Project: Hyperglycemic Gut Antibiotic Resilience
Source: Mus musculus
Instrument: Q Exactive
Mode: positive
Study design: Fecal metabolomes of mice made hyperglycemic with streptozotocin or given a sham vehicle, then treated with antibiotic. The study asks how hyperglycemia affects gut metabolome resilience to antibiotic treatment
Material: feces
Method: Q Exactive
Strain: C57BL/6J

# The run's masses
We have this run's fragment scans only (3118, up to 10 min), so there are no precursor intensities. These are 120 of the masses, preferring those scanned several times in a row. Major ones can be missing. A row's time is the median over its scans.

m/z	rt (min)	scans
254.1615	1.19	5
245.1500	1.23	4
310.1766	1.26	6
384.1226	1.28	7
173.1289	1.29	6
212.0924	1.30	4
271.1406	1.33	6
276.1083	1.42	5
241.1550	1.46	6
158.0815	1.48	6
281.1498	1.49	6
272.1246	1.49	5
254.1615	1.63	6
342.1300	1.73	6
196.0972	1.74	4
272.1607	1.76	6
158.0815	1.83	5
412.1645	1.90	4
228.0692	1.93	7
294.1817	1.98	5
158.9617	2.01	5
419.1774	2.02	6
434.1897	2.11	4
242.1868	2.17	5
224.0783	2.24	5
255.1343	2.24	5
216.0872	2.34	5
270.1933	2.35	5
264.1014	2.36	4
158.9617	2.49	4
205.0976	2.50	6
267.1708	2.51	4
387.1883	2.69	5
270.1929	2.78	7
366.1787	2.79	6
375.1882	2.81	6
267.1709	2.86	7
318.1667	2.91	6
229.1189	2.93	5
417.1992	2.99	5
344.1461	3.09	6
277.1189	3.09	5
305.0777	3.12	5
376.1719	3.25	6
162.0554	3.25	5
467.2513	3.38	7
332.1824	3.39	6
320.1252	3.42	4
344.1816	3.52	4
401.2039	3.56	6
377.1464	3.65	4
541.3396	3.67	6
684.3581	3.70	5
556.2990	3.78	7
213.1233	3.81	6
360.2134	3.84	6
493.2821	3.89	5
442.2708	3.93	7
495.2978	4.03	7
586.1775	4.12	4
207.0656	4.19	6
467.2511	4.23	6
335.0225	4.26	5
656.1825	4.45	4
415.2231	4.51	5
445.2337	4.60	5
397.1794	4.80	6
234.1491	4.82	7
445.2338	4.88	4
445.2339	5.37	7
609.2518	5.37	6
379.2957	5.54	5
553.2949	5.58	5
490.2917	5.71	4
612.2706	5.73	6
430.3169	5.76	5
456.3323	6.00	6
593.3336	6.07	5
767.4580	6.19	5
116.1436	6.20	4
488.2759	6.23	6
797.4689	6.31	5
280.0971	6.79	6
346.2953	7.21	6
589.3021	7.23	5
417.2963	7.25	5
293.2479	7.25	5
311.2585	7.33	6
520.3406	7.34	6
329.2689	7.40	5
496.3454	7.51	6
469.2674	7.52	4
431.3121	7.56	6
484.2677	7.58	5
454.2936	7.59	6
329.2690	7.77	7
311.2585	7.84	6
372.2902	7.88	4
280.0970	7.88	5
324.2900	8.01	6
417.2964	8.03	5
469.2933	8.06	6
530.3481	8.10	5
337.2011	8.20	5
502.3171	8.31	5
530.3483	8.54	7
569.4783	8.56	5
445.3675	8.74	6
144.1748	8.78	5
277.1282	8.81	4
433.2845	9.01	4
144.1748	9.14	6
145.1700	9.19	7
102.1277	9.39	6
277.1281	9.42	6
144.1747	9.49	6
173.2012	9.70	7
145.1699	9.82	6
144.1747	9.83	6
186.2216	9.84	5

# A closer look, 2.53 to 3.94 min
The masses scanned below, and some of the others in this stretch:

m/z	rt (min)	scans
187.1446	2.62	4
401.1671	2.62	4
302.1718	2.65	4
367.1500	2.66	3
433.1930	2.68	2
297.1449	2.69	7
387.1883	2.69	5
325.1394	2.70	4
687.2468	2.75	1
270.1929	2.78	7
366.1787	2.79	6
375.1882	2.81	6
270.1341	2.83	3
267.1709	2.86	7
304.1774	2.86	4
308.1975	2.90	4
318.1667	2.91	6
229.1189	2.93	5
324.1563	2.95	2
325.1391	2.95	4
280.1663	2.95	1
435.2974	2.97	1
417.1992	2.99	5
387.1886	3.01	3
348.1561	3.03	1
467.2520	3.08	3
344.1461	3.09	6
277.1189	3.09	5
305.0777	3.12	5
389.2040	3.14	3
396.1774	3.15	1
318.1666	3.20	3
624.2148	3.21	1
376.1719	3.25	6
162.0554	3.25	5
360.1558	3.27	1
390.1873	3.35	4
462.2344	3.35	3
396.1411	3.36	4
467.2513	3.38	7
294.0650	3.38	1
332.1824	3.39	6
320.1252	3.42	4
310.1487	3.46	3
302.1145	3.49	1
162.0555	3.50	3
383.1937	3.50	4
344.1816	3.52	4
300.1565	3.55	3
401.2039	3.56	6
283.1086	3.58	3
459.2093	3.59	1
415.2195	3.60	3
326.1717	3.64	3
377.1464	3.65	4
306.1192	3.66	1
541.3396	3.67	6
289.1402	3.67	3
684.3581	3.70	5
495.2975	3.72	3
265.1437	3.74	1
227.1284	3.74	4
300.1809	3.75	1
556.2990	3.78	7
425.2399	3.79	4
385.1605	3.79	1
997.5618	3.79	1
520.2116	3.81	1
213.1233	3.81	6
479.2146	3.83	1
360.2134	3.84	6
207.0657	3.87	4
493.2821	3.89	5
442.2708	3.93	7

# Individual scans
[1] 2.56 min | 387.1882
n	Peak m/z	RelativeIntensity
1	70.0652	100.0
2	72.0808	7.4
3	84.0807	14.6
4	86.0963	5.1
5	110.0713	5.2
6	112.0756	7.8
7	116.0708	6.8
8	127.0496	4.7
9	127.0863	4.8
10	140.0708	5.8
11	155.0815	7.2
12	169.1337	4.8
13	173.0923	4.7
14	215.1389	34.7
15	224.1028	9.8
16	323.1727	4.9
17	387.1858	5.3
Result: Likely formula C16H26N4O7 ([M+H]+, ion C16H27N4O7+). Class: Polypeptides.
Structure candidates for C16H26N4O7 [M+H]+, most likely first: CC(C)C(NC(=O)C1CCCN1C(=O)CNC(=O)C(N)CC(=O)O)C(=O)O (in silico): 19% | other: 81%
Assigned peaks: 387.1858 = C16H27N4O7+ precursor | 323.1727 = C15H23N4O4+ (CH2O2 + H2O lost) | 224.1028 = C10H14N3O3+ | 215.1389 = C10H19N2O3+ | 173.0923 = C7H13N2O3+ | 169.1337 = C9H17N2O+ | 155.0815 = C7H11N2O2+ | 140.0708 = C7H10NO2+ | 127.0863 = C6H11N2O+ | 127.0496 = C5H7N2O2+ | 116.0708 = C5H10NO2+ | 112.0756 = C6H10NO+ | 110.0713 = C5H8N3+ | 86.0963 = C5H12N+ | 84.0807 = C5H10N+ | 72.0808 = C4H10N+ | 70.0652 = C4H8N+

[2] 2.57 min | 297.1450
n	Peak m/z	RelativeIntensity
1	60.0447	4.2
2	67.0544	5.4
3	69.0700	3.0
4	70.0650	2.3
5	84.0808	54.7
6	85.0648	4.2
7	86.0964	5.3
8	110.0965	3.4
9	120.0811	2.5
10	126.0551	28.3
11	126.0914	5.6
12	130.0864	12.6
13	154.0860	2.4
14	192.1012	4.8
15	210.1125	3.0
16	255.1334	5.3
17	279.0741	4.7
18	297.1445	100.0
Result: Likely formula C14H20N2O5 ([M+H]+, ion C14H21N2O5+).
Structure candidates for C14H20N2O5 [M+H]+, most likely first: CC(=O)NC(CCCCn1cc(O)c(=O)cc1C)C(=O)O (in silico): 10% | CC(=O)NC(CCCCn1ccc(=O)c(O)c1C)C(=O)O (in silico): 7% | other: 83%
Assigned peaks: 297.1445 = C14H21N2O5+ precursor | 255.1334 = C12H19N2O4+ (C2H2O lost) | 210.1125 = C11H16NO3+ (C3H5NO2 lost) | 192.1012 = C11H14NO2+ | 154.0860 = C8H12NO2+ | 130.0864 = C6H12NO2+ | 126.0914 = C7H12NO+ | 126.0551 = C6H8NO2+ | 120.0811 = C8H10N+ | 110.0965 = C7H12N+ | 86.0964 = C5H12N+ | 85.0648 = C5H9O+ | 84.0808 = C5H10N+ | 70.0650 = C4H8N+ | 69.0700 = C5H9+ | 67.0544 = C5H7+ | 60.0447 = C2H6NO+

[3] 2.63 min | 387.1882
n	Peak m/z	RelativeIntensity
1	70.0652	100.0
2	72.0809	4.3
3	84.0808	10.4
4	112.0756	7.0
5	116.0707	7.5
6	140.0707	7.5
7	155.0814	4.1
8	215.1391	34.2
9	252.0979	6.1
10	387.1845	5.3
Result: Likely formula C16H26N4O7 ([M+H]+, ion C16H27N4O7+).
Structure candidates for C16H26N4O7 [M+H]+, most likely first: CC(C)C(NC(=O)C1CCCN1C(=O)CNC(=O)C(N)CC(=O)O)C(=O)O (in silico): 19% | other: 81%
Assigned peaks: 387.1845 = C16H27N4O7+ precursor | 252.0979 = C11H14N3O4+ | 215.1391 = C10H19N2O3+ | 155.0814 = C7H11N2O2+ | 140.0707 = C7H10NO2+ | 116.0707 = C5H10NO2+ | 112.0756 = C6H10NO+ | 84.0808 = C5H10N+ | 72.0809 = C4H10N+ | 70.0652 = C4H8N+

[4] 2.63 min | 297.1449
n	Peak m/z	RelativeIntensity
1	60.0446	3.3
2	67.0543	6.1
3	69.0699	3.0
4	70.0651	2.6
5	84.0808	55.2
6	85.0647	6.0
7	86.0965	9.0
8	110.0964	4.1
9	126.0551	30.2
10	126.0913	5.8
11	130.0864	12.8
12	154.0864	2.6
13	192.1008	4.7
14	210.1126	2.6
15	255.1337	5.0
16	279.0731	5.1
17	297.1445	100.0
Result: Likely formula C14H20N2O5 ([M+H]+, ion C14H21N2O5+). Class: Carboxylic acids and derivatives.
Structure candidates for C14H20N2O5 [M+H]+, most likely first: CC(=O)NC(CCCCn1cc(O)c(=O)cc1C)C(=O)O (in silico): 10% | CC(=O)NC(CCCCn1ccc(=O)c(O)c1C)C(=O)O (in silico): 7% | other: 83%
Assigned peaks: 297.1445 = C14H21N2O5+ precursor | 255.1337 = C12H19N2O4+ (C2H2O lost) | 210.1126 = C11H16NO3+ (C3H5NO2 lost) | 154.0864 = C8H12NO2+ | 130.0864 = C6H12NO2+ | 126.0913 = C7H12NO+ | 126.0551 = C6H8NO2+ | 110.0964 = C7H12N+ | 86.0965 = C5H12N+ | 85.0647 = C5H9O+ | 84.0808 = C5H10N+ | 70.0651 = C4H8N+ | 69.0699 = C5H9+ | 67.0543 = C5H7+ | 60.0446 = C2H6NO+

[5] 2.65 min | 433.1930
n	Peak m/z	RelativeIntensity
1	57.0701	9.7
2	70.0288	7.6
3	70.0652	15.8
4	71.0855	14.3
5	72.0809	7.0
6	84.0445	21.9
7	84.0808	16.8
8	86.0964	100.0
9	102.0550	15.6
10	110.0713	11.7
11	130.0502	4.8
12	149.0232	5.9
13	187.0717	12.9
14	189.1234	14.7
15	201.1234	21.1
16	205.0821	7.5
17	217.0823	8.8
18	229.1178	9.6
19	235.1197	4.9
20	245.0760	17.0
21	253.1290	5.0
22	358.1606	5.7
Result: Likely formula C17H28N4O9 ([M+H]+, ion C17H29N4O9+).
Assigned peaks: 358.1606 = C15H24N3O7+ (C2H5NO2 lost) | 253.1290 = C11H17N4O3+ | 245.0760 = C9H13N2O6+ | 235.1197 = C11H15N4O2+ | 229.1178 = C10H17N2O4+ | 217.0823 = C8H13N2O5+ | 205.0821 = C7H13N2O5+ | 201.1234 = C9H17N2O3+ | 189.1234 = C8H17N2O3+ | 187.0717 = C7H11N2O4+ | 149.0232 = C8H5O3+ | 130.0502 = C5H8NO3+ | 110.0713 = C5H8N3+ | 102.0550 = C4H8NO2+ | 86.0964 = C5H12N+ | 84.0808 = C5H10N+ | 84.0445 = C4H6NO+ | 72.0809 = C4H10N+ | 71.0855 = C5H11+ | 70.0652 = C4H8N+ | 70.0288 = C3H4NO+ | 57.0701 = C4H9+

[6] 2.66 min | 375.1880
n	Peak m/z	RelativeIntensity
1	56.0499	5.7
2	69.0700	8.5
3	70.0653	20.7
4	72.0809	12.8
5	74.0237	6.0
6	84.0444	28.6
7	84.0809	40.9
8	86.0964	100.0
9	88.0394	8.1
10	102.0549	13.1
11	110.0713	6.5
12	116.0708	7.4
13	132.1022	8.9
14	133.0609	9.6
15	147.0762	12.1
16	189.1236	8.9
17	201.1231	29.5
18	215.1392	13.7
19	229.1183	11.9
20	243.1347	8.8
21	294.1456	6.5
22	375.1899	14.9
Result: Likely formula C15H26N4O7 ([M+H]+, ion C15H27N4O7+).
Assigned peaks: 375.1899 = C15H27N4O7+ precursor | 294.1456 = C14H20N3O4+ | 243.1347 = C11H19N2O4+ | 229.1183 = C10H17N2O4+ | 215.1392 = C10H19N2O3+ | 201.1231 = C9H17N2O3+ | 189.1236 = C8H17N2O3+ | 147.0762 = C5H11N2O3+ | 133.0609 = C4H9N2O3+ | 132.1022 = C6H14NO2+ | 116.0708 = C5H10NO2+ | 110.0713 = C5H8N3+ | 102.0549 = C4H8NO2+ | 88.0394 = C3H6NO2+ | 86.0964 = C5H12N+ | 84.0809 = C5H10N+ | 84.0444 = C4H6NO+ | 74.0237 = C2H4NO2+ | 72.0809 = C4H10N+ | 70.0653 = C4H8N+ | 69.0700 = C5H9+ | 56.0499 = C3H6N+

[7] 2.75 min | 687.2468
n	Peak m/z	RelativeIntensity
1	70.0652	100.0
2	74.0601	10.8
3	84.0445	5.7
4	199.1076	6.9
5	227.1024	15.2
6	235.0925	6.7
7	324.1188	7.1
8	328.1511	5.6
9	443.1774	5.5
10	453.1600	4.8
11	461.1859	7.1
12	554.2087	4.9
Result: Likely formula C27H38N6O15 ([M+H]+, ion C27H39N6O15+).
Structure candidates for C27H38N6O15 [M+H]+, most likely first: CC(O)C(NC(=O)C(CCC(=O)O)NC(=O)C1CCCN1C(=O)C(CC(=O)O)NC(=O)C1CCC(=O)N1)C(=O)NC(CC(=O)O)C(=O)O (in silico): 20% | other: 80%
Assigned peaks: 461.1859 = C17H33O14+ | 328.1511 = C14H22N3O6+ | 324.1188 = C14H18N3O6+ | 235.0925 = C8H15N2O6+ | 227.1024 = C10H15N2O4+ | 199.1076 = C9H15N2O3+ | 84.0445 = C4H6NO+ | 74.0601 = C3H8NO+ | 70.0652 = C4H8N+

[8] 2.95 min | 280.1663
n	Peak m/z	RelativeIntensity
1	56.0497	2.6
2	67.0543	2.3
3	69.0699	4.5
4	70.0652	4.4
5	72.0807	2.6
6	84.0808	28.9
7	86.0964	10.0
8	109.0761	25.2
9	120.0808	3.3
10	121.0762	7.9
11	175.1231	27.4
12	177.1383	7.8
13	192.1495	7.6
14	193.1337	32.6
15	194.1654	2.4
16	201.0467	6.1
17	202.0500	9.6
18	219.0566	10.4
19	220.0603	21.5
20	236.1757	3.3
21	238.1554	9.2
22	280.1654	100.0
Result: Best formula C14H21N3O3 as [M+H]+; not identified further.
Assigned peaks: 280.1654 = C14H22N3O3+ precursor | 238.1554 = C12H20N3O2+ (C2H2O lost) | 236.1757 = C13H22N3O+ (CO2 lost) | 194.1654 = C11H20N3+ (C3H2O3 lost) | 193.1337 = C11H17N2O+ (C3H5NO2 lost) | 192.1495 = C11H18N3+ (C3H4O3 lost) | 177.1383 = C11H17N2+ | 175.1231 = C11H15N2+ | 121.0762 = C7H9N2+ | 120.0808 = C8H10N+ | 109.0761 = C6H9N2+ | 86.0964 = C5H12N+ | 84.0808 = C5H10N+ | 72.0807 = C4H10N+ | 70.0652 = C4H8N+ | 69.0699 = C5H9+ | 67.0543 = C5H7+ | 56.0497 = C3H6N+

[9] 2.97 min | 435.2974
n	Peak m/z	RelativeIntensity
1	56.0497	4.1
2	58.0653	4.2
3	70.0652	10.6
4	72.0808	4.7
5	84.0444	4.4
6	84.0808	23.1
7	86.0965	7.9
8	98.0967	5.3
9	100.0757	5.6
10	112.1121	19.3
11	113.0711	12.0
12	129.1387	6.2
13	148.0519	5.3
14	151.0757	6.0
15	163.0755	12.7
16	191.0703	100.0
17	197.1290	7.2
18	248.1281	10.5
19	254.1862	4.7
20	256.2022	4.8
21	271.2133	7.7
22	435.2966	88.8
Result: Formula only (level 4): C23H38N4O4, [M+H]+.
Assigned peaks: 435.2966 = C23H39N4O4+ precursor | 271.2133 = C13H27N4O2+ | 256.2022 = C13H26N3O2+ | 254.1862 = C13H24N3O2+ | 248.1281 = C14H18NO3+ | 197.1290 = C10H17N2O2+ | 191.0703 = C11H11O3+ | 163.0755 = C10H11O2+ | 151.0757 = C9H11O2+ | 129.1387 = C7H17N2+ | 113.0711 = C5H9N2O+ | 112.1121 = C7H14N+ | 100.0757 = C5H10NO+ | 98.0967 = C6H12N+ | 86.0965 = C5H12N+ | 84.0808 = C5H10N+ | 84.0444 = C4H6NO+ | 72.0808 = C4H10N+ | 70.0652 = C4H8N+ | 58.0653 = C3H8N+ | 56.0497 = C3H6N+

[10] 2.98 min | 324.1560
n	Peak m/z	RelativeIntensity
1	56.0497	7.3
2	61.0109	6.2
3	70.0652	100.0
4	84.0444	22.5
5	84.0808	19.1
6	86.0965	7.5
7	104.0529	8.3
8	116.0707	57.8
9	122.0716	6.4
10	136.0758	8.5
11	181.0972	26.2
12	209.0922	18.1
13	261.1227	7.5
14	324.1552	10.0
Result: Likely formula C15H21N3O5 ([M+H]+, ion C15H22N3O5+).
Structure candidates for C15H21N3O5 [M+H]+, most likely first: O=C1CCC(C(=O)N2CCCC2C(=O)N2CCCC2C(=O)O)N1 (in silico): 17% | other: 83%
Assigned peaks: 324.1552 = C15H22N3O5+ precursor | 261.1227 = C14H17N2O3+ (CH5NO2 lost) | 209.0922 = C10H13N2O3+ | 181.0972 = C9H13N2O2+ | 136.0758 = C8H10NO+ | 122.0716 = C6H8N3+ | 116.0707 = C5H10NO2+ | 86.0965 = C5H12N+ | 84.0808 = C5H10N+ | 84.0444 = C4H6NO+ | 70.0652 = C4H8N+ | 56.0497 = C3H6N+

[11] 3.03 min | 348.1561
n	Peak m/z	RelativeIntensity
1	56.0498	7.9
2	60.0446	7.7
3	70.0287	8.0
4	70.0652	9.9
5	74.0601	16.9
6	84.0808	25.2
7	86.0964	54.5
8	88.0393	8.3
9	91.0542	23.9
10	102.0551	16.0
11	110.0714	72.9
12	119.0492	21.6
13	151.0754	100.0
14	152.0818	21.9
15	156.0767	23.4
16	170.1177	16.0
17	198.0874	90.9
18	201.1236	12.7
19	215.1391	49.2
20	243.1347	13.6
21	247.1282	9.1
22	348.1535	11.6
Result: Likely formula C17H21N3O5 ([M+H]+, ion C17H22N3O5+).
Assigned peaks: 348.1535 = C17H22N3O5+ precursor | 243.1347 = C11H19N2O4+ | 201.1236 = C9H17N2O3+ | 198.0874 = C8H12N3O3+ | 170.1177 = C9H16NO2+ | 156.0767 = C6H10N3O2+ | 152.0818 = C7H10N3O+ | 151.0754 = C9H11O2+ | 119.0492 = C8H7O+ | 110.0714 = C5H8N3+ | 102.0551 = C4H8NO2+ | 91.0542 = C7H7+ | 88.0393 = C3H6NO2+ | 86.0964 = C5H12N+ | 84.0808 = C5H10N+ | 74.0601 = C3H8NO+ | 70.0652 = C4H8N+ | 70.0287 = C3H4NO+ | 60.0446 = C2H6NO+ | 56.0498 = C3H6N+

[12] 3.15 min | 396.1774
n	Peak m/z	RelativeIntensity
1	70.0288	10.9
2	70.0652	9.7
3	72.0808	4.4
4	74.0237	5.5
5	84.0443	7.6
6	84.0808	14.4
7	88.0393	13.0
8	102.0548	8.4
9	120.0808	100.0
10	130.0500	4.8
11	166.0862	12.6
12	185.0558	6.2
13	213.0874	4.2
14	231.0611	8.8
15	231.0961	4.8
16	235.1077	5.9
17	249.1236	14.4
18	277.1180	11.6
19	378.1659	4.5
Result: [M+H]+ of C18H25N3O7; a weak lead is Phe-Glu-Thr, CC(O)C(NC(=O)C(CCC(=O)O)NC(=O)C(N)Cc1ccccc1)C(=O)O or something close to it.
Structure candidates for C18H25N3O7 [M+H]+, most likely first: Phe-Glu-Thr, CC(O)C(NC(=O)C(CCC(=O)O)NC(=O)C(N)Cc1ccccc1)C(=O)O: 40% | Glu-Phe-Thr, CC(O)C(NC(=O)C(Cc1ccccc1)NC(=O)C(N)CCC(=O)O)C(=O)O: 20% | other: 40%
Assigned peaks: 378.1659 = C18H24N3O6+ (H2O lost) | 277.1180 = C14H17N2O4+ | 249.1236 = C13H17N2O3+ | 235.1077 = C12H15N2O3+ | 231.0611 = C8H11N2O6+ | 213.0874 = C9H13N2O4+ | 185.0558 = C7H9N2O4+ | 166.0862 = C9H12NO2+ | 130.0500 = C5H8NO3+ | 120.0808 = C8H10N+ | 102.0548 = C4H8NO2+ | 88.0393 = C3H6NO2+ | 84.0808 = C5H10N+ | 84.0443 = C4H6NO+ | 74.0237 = C2H4NO2+ | 72.0808 = C4H10N+ | 70.0652 = C4H8N+ | 70.0288 = C3H4NO+

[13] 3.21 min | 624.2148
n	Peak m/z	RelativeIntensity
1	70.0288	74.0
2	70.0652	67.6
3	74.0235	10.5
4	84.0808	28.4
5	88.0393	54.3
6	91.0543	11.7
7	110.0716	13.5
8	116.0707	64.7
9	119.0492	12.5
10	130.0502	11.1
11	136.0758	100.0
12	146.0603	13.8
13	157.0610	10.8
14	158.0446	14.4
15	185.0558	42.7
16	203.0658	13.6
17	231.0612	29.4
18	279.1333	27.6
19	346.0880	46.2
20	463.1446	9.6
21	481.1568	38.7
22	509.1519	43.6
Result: Likely formula C26H33N5O13 ([M+H]+, ion C26H34N5O13+).
Assigned peaks: 509.1519 = C21H25N4O11+ | 481.1568 = C20H25N4O10+ | 346.0880 = C12H16N3O9+ | 279.1333 = C14H19N2O4+ | 231.0612 = C8H11N2O6+ | 203.0658 = C7H11N2O5+ | 185.0558 = C7H9N2O4+ | 158.0446 = C6H8NO4+ | 157.0610 = C6H9N2O3+ | 146.0603 = C9H8NO+ | 136.0758 = C8H10NO+ | 130.0502 = C5H8NO3+ | 119.0492 = C8H7O+ | 116.0707 = C5H10NO2+ | 110.0716 = C5H8N3+ | 91.0543 = C7H7+ | 88.0393 = C3H6NO2+ | 84.0808 = C5H10N+ | 74.0235 = C2H4NO2+ | 70.0652 = C4H8N+ | 70.0288 = C3H4NO+

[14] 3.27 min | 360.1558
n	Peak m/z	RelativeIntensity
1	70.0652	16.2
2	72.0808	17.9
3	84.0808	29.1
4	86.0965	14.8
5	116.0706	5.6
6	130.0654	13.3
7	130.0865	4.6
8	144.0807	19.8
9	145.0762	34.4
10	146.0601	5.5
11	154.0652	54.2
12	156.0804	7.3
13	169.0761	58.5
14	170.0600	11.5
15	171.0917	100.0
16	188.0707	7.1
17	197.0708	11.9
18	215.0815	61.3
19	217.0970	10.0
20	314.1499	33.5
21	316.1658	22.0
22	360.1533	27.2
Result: Likely formula C18H21N3O5 ([M+H]+, ion C18H22N3O5+).
Structure candidates for C18H21N3O5 [M+H]+, most likely first: CC(C)C(NC(=O)C1Cc2c([nH]c3ccccc23)C(C(=O)O)N1)C(=O)O (in silico): 10% | other: 90%
Assigned peaks: 360.1533 = C18H22N3O5+ precursor | 316.1658 = C17H22N3O3+ (CO2 lost) | 314.1499 = C17H20N3O3+ (CH2O2 lost) | 217.0970 = C12H13N2O2+ | 215.0815 = C12H11N2O2+ | 197.0708 = C12H9N2O+ | 188.0707 = C11H10NO2+ | 171.0917 = C11H11N2+ | 170.0600 = C11H8NO+ | 169.0761 = C11H9N2+ | 156.0804 = C11H10N+ | 154.0652 = C11H8N+ | 146.0601 = C9H8NO+ | 145.0762 = C9H9N2+ | 144.0807 = C10H10N+ | 130.0865 = C6H12NO2+ | 130.0654 = C9H8N+ | 116.0706 = C5H10NO2+ | 86.0965 = C5H12N+ | 84.0808 = C5H10N+ | 72.0808 = C4H10N+ | 70.0652 = C4H8N+

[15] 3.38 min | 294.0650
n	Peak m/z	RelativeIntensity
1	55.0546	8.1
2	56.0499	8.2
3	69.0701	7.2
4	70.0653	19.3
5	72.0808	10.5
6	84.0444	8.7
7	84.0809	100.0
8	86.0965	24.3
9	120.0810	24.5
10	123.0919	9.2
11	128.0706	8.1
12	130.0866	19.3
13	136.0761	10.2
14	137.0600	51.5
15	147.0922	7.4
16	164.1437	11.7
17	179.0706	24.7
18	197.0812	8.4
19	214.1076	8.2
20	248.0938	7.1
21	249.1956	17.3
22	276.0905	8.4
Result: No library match. No confident formula. Fragments with one fitting formula: 147.0922 C9H11N2+, 137.0600 C8H9O2+, 136.0761 C8H10NO+, 130.0866 C6H12NO2+, 128.0706 C6H10NO2+, 123.0919 C7H11N2+, 120.0810 C8H10N+, 86.0965 C5H12N+, 84.0809 C5H10N+, 84.0444 C4H6NO+, 72.0808 C4H10N+, 70.0653 C4H8N+, 69.0701 C5H9+, 56.0499 C3H6N+, 55.0546 C4H7+.

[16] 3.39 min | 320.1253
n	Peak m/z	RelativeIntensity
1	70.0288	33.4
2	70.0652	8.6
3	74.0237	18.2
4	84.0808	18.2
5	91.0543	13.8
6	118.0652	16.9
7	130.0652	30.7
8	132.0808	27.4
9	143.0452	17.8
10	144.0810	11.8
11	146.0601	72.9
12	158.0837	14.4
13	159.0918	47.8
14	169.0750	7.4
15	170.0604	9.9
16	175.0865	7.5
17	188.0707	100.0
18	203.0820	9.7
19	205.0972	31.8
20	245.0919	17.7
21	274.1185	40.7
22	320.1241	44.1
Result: [M+H]+ of C15H17N3O5; a weak lead is NC(CC(=O)NC(Cc1c[nH]c2ccccc12)C(=O)O)C(=O)O or something close to it. Class: Carboxylic acids and derivatives.
Structure candidates for C15H17N3O5 [M+H]+, most likely first: NC(CC(=O)NC(Cc1c[nH]c2ccccc12)C(=O)O)C(=O)O: 40% | aspartyltryptophan, NC(CC(=O)O)C(=O)NC(Cc1c[nH]c2ccccc12)C(=O)O: 21% | other: 39%
Assigned peaks: 320.1241 = C15H18N3O5+ precursor | 274.1185 = C14H16N3O3+ (CH2O2 lost) | 245.0919 = C13H13N2O3+ (C2H5NO2 lost) | 205.0972 = C11H13N2O2+ | 203.0820 = C11H11N2O2+ | 188.0707 = C11H10NO2+ | 175.0865 = C10H11N2O+ | 170.0604 = C11H8NO+ | 159.0918 = C10H11N2+ | 158.0837 = C10H10N2+• | 146.0601 = C9H8NO+ | 144.0810 = C10H10N+ | 143.0452 = C5H7N2O3+ | 132.0808 = C9H10N+ | 130.0652 = C9H8N+ | 118.0652 = C8H8N+ | 91.0543 = C7H7+ | 84.0808 = C5H10N+ | 74.0237 = C2H4NO2+ | 70.0652 = C4H8N+ | 70.0288 = C3H4NO+

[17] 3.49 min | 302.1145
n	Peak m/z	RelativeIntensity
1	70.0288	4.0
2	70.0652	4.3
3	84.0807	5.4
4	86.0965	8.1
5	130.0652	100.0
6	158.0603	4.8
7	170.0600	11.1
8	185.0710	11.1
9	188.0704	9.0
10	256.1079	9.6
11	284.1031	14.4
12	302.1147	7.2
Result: Comes out with scan 16, and the two masses fit one molecule, C15H17N3O5, as [M+H]+ there and [M+H-H2O]+ here. That would make the ion C15H16N3O4+.
Assigned peaks: 302.1147 = C15H16N3O4+ precursor | 284.1031 = C15H14N3O3+ (H2O lost) | 256.1079 = C14H14N3O2+ (CH2O2 lost) | 188.0704 = C11H10NO2+ | 185.0710 = C11H9N2O+ | 170.0600 = C11H8NO+ | 158.0603 = C10H8NO+ | 130.0652 = C9H8N+ | 84.0807 = C5H10N+ | 70.0652 = C4H8N+ | 70.0288 = C3H4NO+

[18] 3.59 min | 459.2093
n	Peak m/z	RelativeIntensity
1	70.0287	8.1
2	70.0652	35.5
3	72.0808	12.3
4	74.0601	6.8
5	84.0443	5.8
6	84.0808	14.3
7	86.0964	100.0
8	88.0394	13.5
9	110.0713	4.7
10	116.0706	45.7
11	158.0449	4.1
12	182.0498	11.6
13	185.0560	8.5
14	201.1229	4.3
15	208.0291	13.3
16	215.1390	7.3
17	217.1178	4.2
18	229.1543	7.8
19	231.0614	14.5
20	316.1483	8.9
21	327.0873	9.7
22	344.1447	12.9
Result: Likely formula C19H30N4O9 ([M+H]+, ion C19H31N4O9+).
Structure candidates for C19H30N4O9 [M+H]+, most likely first: CC(C)CC(NC(=O)C(CC(=O)O)NC(=O)C(N)CC(=O)O)C(=O)N1CCCC1C(=O)O (in silico): 5% | CCC(C)C(NC(=O)C(CC(=O)O)NC(=O)C(N)CC(=O)O)C(=O)N1CCCC1C(=O)O (in silico): 5% | other: 90%
Assigned peaks: 344.1447 = C14H22N3O7+ | 231.0614 = C8H11N2O6+ | 229.1543 = C11H21N2O3+ | 217.1178 = C9H17N2O4+ | 215.1390 = C10H19N2O3+ | 201.1229 = C9H17N2O3+ | 185.0560 = C7H9N2O4+ | 158.0449 = C6H8NO4+ | 116.0706 = C5H10NO2+ | 110.0713 = C5H8N3+ | 88.0394 = C3H6NO2+ | 86.0964 = C5H12N+ | 84.0808 = C5H10N+ | 84.0443 = C4H6NO+ | 74.0601 = C3H8NO+ | 72.0808 = C4H10N+ | 70.0652 = C4H8N+ | 70.0287 = C3H4NO+

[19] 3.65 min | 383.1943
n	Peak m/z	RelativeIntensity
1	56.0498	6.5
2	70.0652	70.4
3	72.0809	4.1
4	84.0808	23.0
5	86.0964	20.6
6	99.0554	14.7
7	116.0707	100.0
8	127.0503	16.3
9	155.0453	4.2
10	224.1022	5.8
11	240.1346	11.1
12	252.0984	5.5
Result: Tentative composition C17H27N4O6+. Another ion of the same compound would help confirm this.
Assigned peaks: 252.0984 = C11H14N3O4+ | 240.1346 = C11H18N3O3+ | 224.1022 = C10H14N3O3+ | 155.0453 = C6H7N2O3+ | 127.0503 = C5H7N2O2+ | 116.0707 = C5H10NO2+ | 99.0554 = C4H7N2O+ | 86.0964 = C5H12N+ | 84.0808 = C5H10N+ | 72.0809 = C4H10N+ | 70.0652 = C4H8N+ | 56.0498 = C3H6N+

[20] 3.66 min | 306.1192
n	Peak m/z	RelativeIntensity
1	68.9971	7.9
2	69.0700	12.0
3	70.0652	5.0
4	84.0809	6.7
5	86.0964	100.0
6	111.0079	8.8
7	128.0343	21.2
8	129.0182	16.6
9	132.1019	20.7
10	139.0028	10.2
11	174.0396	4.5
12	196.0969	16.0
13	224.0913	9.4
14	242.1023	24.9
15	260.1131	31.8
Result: Composition C12H20NO8+; not identified further. Class: Carboxylic acids and derivatives.
Assigned peaks: 260.1131 = C11H18NO6+ (CH2O2 lost) | 242.1023 = C11H16NO5+ (CH2O2 + H2O lost) | 224.0913 = C11H14NO4+ | 196.0969 = C10H14NO3+ | 174.0396 = C6H8NO5+ | 132.1019 = C6H14NO2+ | 129.0182 = C5H5O4+ | 128.0343 = C5H6NO3+ | 111.0079 = C5H3O3+ | 86.0964 = C5H12N+ | 84.0809 = C5H10N+ | 70.0652 = C4H8N+ | 69.0700 = C5H9+ | 68.9971 = C3HO2+

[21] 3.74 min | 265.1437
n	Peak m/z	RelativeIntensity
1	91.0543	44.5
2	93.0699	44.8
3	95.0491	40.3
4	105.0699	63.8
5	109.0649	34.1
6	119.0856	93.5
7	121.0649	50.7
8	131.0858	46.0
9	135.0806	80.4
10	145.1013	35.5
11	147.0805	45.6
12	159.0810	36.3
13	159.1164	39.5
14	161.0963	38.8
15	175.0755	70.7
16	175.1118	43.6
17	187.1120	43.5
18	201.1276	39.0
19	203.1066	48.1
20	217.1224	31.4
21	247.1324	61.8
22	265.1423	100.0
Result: Precursor ion composition C15H21O4+; no structure assigned.
Assigned peaks: 265.1423 = C15H21O4+ precursor | 247.1324 = C15H19O3+ (H2O lost) | 217.1224 = C14H17O2+ (CH4O2 lost) | 203.1066 = C13H15O2+ (C2H6O2 lost) | 201.1276 = C14H17O+ (CH2O2 + H2O lost) | 187.1120 = C13H15O+ (C2H6O3 lost) | 175.1118 = C12H15O+ (C3H6O3 lost) | 175.0755 = C11H11O2+ (C4H10O2 lost) | 161.0963 = C11H13O+ | 159.1164 = C12H15+ | 159.0810 = C11H11O+ | 147.0805 = C10H11O+ | 145.1013 = C11H13+ | 135.0806 = C9H11O+ | 131.0858 = C10H11+ | 121.0649 = C8H9O+ | 119.0856 = C9H11+ | 109.0649 = C7H9O+ | 105.0699 = C8H9+ | 95.0491 = C6H7O+ | 93.0699 = C7H9+ | 91.0543 = C7H7+

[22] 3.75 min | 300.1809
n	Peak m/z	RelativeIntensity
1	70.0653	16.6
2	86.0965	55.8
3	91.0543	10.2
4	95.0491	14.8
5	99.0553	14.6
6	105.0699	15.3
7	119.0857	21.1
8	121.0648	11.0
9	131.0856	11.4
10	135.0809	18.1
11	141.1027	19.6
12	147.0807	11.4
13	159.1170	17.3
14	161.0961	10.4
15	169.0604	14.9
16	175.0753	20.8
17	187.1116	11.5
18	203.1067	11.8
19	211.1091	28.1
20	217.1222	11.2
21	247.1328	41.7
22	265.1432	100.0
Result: Composition C15H26NO5+; not identified further.
Assigned peaks: 265.1432 = C15H21O4+ (H2O + NH3 lost) | 247.1328 = C15H19O3+ (2 H2O + NH3 lost) | 217.1222 = C14H17O2+ | 203.1067 = C13H15O2+ | 187.1116 = C13H15O+ | 161.0961 = C11H13O+ | 159.1170 = C12H15+ | 147.0807 = C10H11O+ | 135.0809 = C9H11O+ | 131.0856 = C10H11+ | 121.0648 = C8H9O+ | 119.0857 = C9H11+ | 105.0699 = C8H9+ | 95.0491 = C6H7O+ | 91.0543 = C7H7+

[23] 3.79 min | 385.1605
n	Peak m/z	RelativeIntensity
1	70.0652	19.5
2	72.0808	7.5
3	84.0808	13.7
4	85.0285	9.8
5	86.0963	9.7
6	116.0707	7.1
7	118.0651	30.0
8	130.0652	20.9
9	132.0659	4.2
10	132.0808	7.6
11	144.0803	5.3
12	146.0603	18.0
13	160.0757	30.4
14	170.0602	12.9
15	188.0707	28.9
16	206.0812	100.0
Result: Likely formula C17H21NO8 ([M+NH4]+, ion C17H25N2O8+).
Structure candidates for C17H21NO8 [M+NH4]+, most likely first: O=C(O)C(Cc1c[nH]c2ccccc12)OC1OC(CO)C(O)C(O)C1O (in silico): 12% | other: 88%
Assigned peaks: 206.0812 = C11H12NO3+ | 188.0707 = C11H10NO2+ | 170.0602 = C11H8NO+ | 160.0757 = C10H10NO+ | 146.0603 = C9H8NO+ | 144.0803 = C10H10N+ | 132.0808 = C9H10N+ | 132.0659 = C5H10NO3+ | 130.0652 = C9H8N+ | 118.0651 = C8H8N+ | 116.0707 = C5H10NO2+ | 86.0963 = C5H12N+ | 85.0285 = C4H5O2+ | 84.0808 = C5H10N+ | 72.0808 = C4H10N+ | 70.0652 = C4H8N+

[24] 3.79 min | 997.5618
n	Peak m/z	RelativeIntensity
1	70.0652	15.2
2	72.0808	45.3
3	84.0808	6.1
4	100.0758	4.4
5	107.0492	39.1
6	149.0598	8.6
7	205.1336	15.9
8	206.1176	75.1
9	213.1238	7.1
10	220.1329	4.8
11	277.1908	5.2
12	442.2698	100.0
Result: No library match. No confident formula. Fragments with one fitting formula: 107.0492 C7H7O+, 84.0808 C5H10N+, 72.0808 C4H10N+, 70.0652 C4H8N+.

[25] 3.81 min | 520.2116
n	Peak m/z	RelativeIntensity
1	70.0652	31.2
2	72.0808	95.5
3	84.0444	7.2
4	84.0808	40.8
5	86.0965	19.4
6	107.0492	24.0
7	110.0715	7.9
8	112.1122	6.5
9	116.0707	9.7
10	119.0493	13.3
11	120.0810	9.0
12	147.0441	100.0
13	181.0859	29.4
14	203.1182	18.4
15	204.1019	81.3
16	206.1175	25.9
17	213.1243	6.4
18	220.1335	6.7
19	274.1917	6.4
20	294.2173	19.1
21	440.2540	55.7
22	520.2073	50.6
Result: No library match. Candidate ion formulas, none certain: C25H34N3O7S+, score 0.77. Assuming C25H34N3O7S+: fragments: 440.2540 C25H34N3O4+, 294.2173 C16H28N3O2+, 274.1917 C16H24N3O+, 220.1335 C13H18NO2+, 213.1243 C10H17N2O3+, 206.1175 C12H16NO2+, 204.1019 C12H14NO2+, 203.1182 C12H15N2O+, 181.0859 C10H13O3+, 147.0441 C9H7O2+, 120.0810 C8H10N+, 119.0493 C8H7O+, 116.0707 C5H10NO2+, 112.1122 C7H14N+, 110.0715 C5H8N3+, 107.0492 C7H7O+, 86.0965 C5H12N+, 84.0808 C5H10N+, 84.0444 C4H6NO+, 72.0808 C4H10N+, 70.0652 C4H8N+. Neutral losses: SO3 to 440.2540.

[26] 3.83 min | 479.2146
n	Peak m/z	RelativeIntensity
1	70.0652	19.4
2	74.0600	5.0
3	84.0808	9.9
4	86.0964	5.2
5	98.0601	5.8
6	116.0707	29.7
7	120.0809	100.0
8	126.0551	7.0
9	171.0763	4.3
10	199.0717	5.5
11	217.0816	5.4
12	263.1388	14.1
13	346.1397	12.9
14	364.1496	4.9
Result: Likely formula C22H30N4O8 ([M+H]+, ion C22H31N4O8+).
Assigned peaks: 364.1496 = C17H22N3O6+ | 346.1397 = C17H20N3O5+ | 263.1388 = C14H19N2O3+ | 217.0816 = C8H13N2O5+ | 199.0717 = C8H11N2O4+ | 171.0763 = C7H11N2O3+ | 126.0551 = C6H8NO2+ | 120.0809 = C8H10N+ | 116.0707 = C5H10NO2+ | 98.0601 = C5H8NO+ | 86.0964 = C5H12N+ | 84.0808 = C5H10N+ | 74.0600 = C3H8NO+ | 70.0652 = C4H8N+

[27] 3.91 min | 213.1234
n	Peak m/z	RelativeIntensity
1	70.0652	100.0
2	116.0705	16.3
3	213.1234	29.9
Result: Composition C10H17N2O3+; not identified further.
Assigned peaks: 213.1234 = C10H17N2O3+ precursor | 116.0705 = C5H10NO2+ (C5H7NO lost) | 70.0652 = C4H8N+

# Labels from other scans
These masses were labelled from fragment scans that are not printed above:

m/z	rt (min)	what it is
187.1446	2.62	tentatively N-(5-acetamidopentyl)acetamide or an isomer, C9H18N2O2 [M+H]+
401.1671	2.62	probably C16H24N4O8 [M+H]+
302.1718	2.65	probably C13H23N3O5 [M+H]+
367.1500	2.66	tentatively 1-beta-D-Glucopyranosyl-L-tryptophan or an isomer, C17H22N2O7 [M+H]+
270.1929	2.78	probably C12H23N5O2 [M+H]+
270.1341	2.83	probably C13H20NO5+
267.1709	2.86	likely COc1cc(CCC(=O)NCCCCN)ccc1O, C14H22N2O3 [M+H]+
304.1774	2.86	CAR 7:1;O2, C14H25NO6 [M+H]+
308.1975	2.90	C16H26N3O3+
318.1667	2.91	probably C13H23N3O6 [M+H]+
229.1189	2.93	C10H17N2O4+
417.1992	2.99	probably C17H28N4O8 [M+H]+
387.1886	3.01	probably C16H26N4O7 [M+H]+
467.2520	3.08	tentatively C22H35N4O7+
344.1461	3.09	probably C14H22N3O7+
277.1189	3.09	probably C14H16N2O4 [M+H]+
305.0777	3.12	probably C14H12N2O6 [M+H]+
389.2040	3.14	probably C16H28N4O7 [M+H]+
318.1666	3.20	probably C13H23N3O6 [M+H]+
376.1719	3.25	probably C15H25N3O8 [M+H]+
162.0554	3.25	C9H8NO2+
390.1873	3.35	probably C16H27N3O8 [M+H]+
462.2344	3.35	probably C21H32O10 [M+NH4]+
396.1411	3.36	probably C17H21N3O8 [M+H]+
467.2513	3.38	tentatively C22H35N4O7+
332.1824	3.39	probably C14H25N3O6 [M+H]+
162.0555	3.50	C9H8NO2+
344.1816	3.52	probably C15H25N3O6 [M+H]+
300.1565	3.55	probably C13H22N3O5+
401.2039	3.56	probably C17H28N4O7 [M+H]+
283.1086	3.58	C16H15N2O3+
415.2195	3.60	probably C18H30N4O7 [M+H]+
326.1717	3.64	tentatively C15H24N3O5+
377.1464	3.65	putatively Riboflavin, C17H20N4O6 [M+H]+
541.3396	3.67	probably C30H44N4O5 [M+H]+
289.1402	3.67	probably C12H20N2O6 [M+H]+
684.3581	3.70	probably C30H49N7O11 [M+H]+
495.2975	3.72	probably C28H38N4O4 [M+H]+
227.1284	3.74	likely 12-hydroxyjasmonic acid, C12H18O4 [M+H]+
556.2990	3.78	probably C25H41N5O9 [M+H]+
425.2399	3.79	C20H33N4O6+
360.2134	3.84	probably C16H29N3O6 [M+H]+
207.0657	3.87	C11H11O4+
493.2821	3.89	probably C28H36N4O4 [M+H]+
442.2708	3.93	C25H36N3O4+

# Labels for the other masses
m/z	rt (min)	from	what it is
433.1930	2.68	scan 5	probably C17H28N4O9 [M+H]+
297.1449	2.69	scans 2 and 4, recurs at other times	probably C14H20N2O5 [M+H]+ (perhaps background, or a peak's tail)
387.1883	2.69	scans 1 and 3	probably C16H26N4O7 [M+H]+
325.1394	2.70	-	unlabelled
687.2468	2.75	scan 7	probably C27H38N6O15 [M+H]+
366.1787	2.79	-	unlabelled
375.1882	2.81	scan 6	probably C15H26N4O7 [M+H]+
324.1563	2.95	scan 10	probably C15H21N3O5 [M+H]+
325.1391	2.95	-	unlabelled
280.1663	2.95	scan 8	probably C14H21N3O3 [M+H]+
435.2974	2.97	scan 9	probably C23H38N4O4 [M+H]+
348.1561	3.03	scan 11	probably C17H21N3O5 [M+H]+
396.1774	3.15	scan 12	tentatively Phe-Glu-Thr or an isomer, C18H25N3O7 [M+H]+
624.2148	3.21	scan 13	probably C26H33N5O13 [M+H]+
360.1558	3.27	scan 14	probably C18H21N3O5 [M+H]+
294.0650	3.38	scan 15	unlabelled
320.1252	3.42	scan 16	tentatively NC(CC(=O)NC(Cc1c[nH]c2ccccc12)C(=O)O)C(=O)O or an isomer, C15H17N3O5 [M+H]+
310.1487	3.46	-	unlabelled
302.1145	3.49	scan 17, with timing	probably [M+H-H2O]+ of the molecule that gives 320.1252 (tentatively NC(CC(=O)NC(Cc1c[nH]c2ccccc12)C(=O)O)C(=O)O or an isomer)
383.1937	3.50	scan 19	tentatively C17H27N4O6+
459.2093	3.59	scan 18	probably C19H30N4O9 [M+H]+
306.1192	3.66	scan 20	C12H20NO8+
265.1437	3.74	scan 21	C15H21O4+
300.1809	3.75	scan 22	C15H26NO5+
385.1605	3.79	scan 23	probably C17H21NO8 [M+NH4]+
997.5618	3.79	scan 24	unlabelled
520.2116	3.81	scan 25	unlabelled
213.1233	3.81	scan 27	C10H17N2O3+
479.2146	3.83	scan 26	probably C22H30N4O8 [M+H]+

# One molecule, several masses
- At 3.42 min, 2 masses probably come from one molecule, tentatively NC(CC(=O)NC(Cc1c[nH]c2ccccc12)C(=O)O)C(=O)O or an isomer (C15H17N3O5): 320.1252 [M+H]+ and 302.1145 [M+H-H2O]+.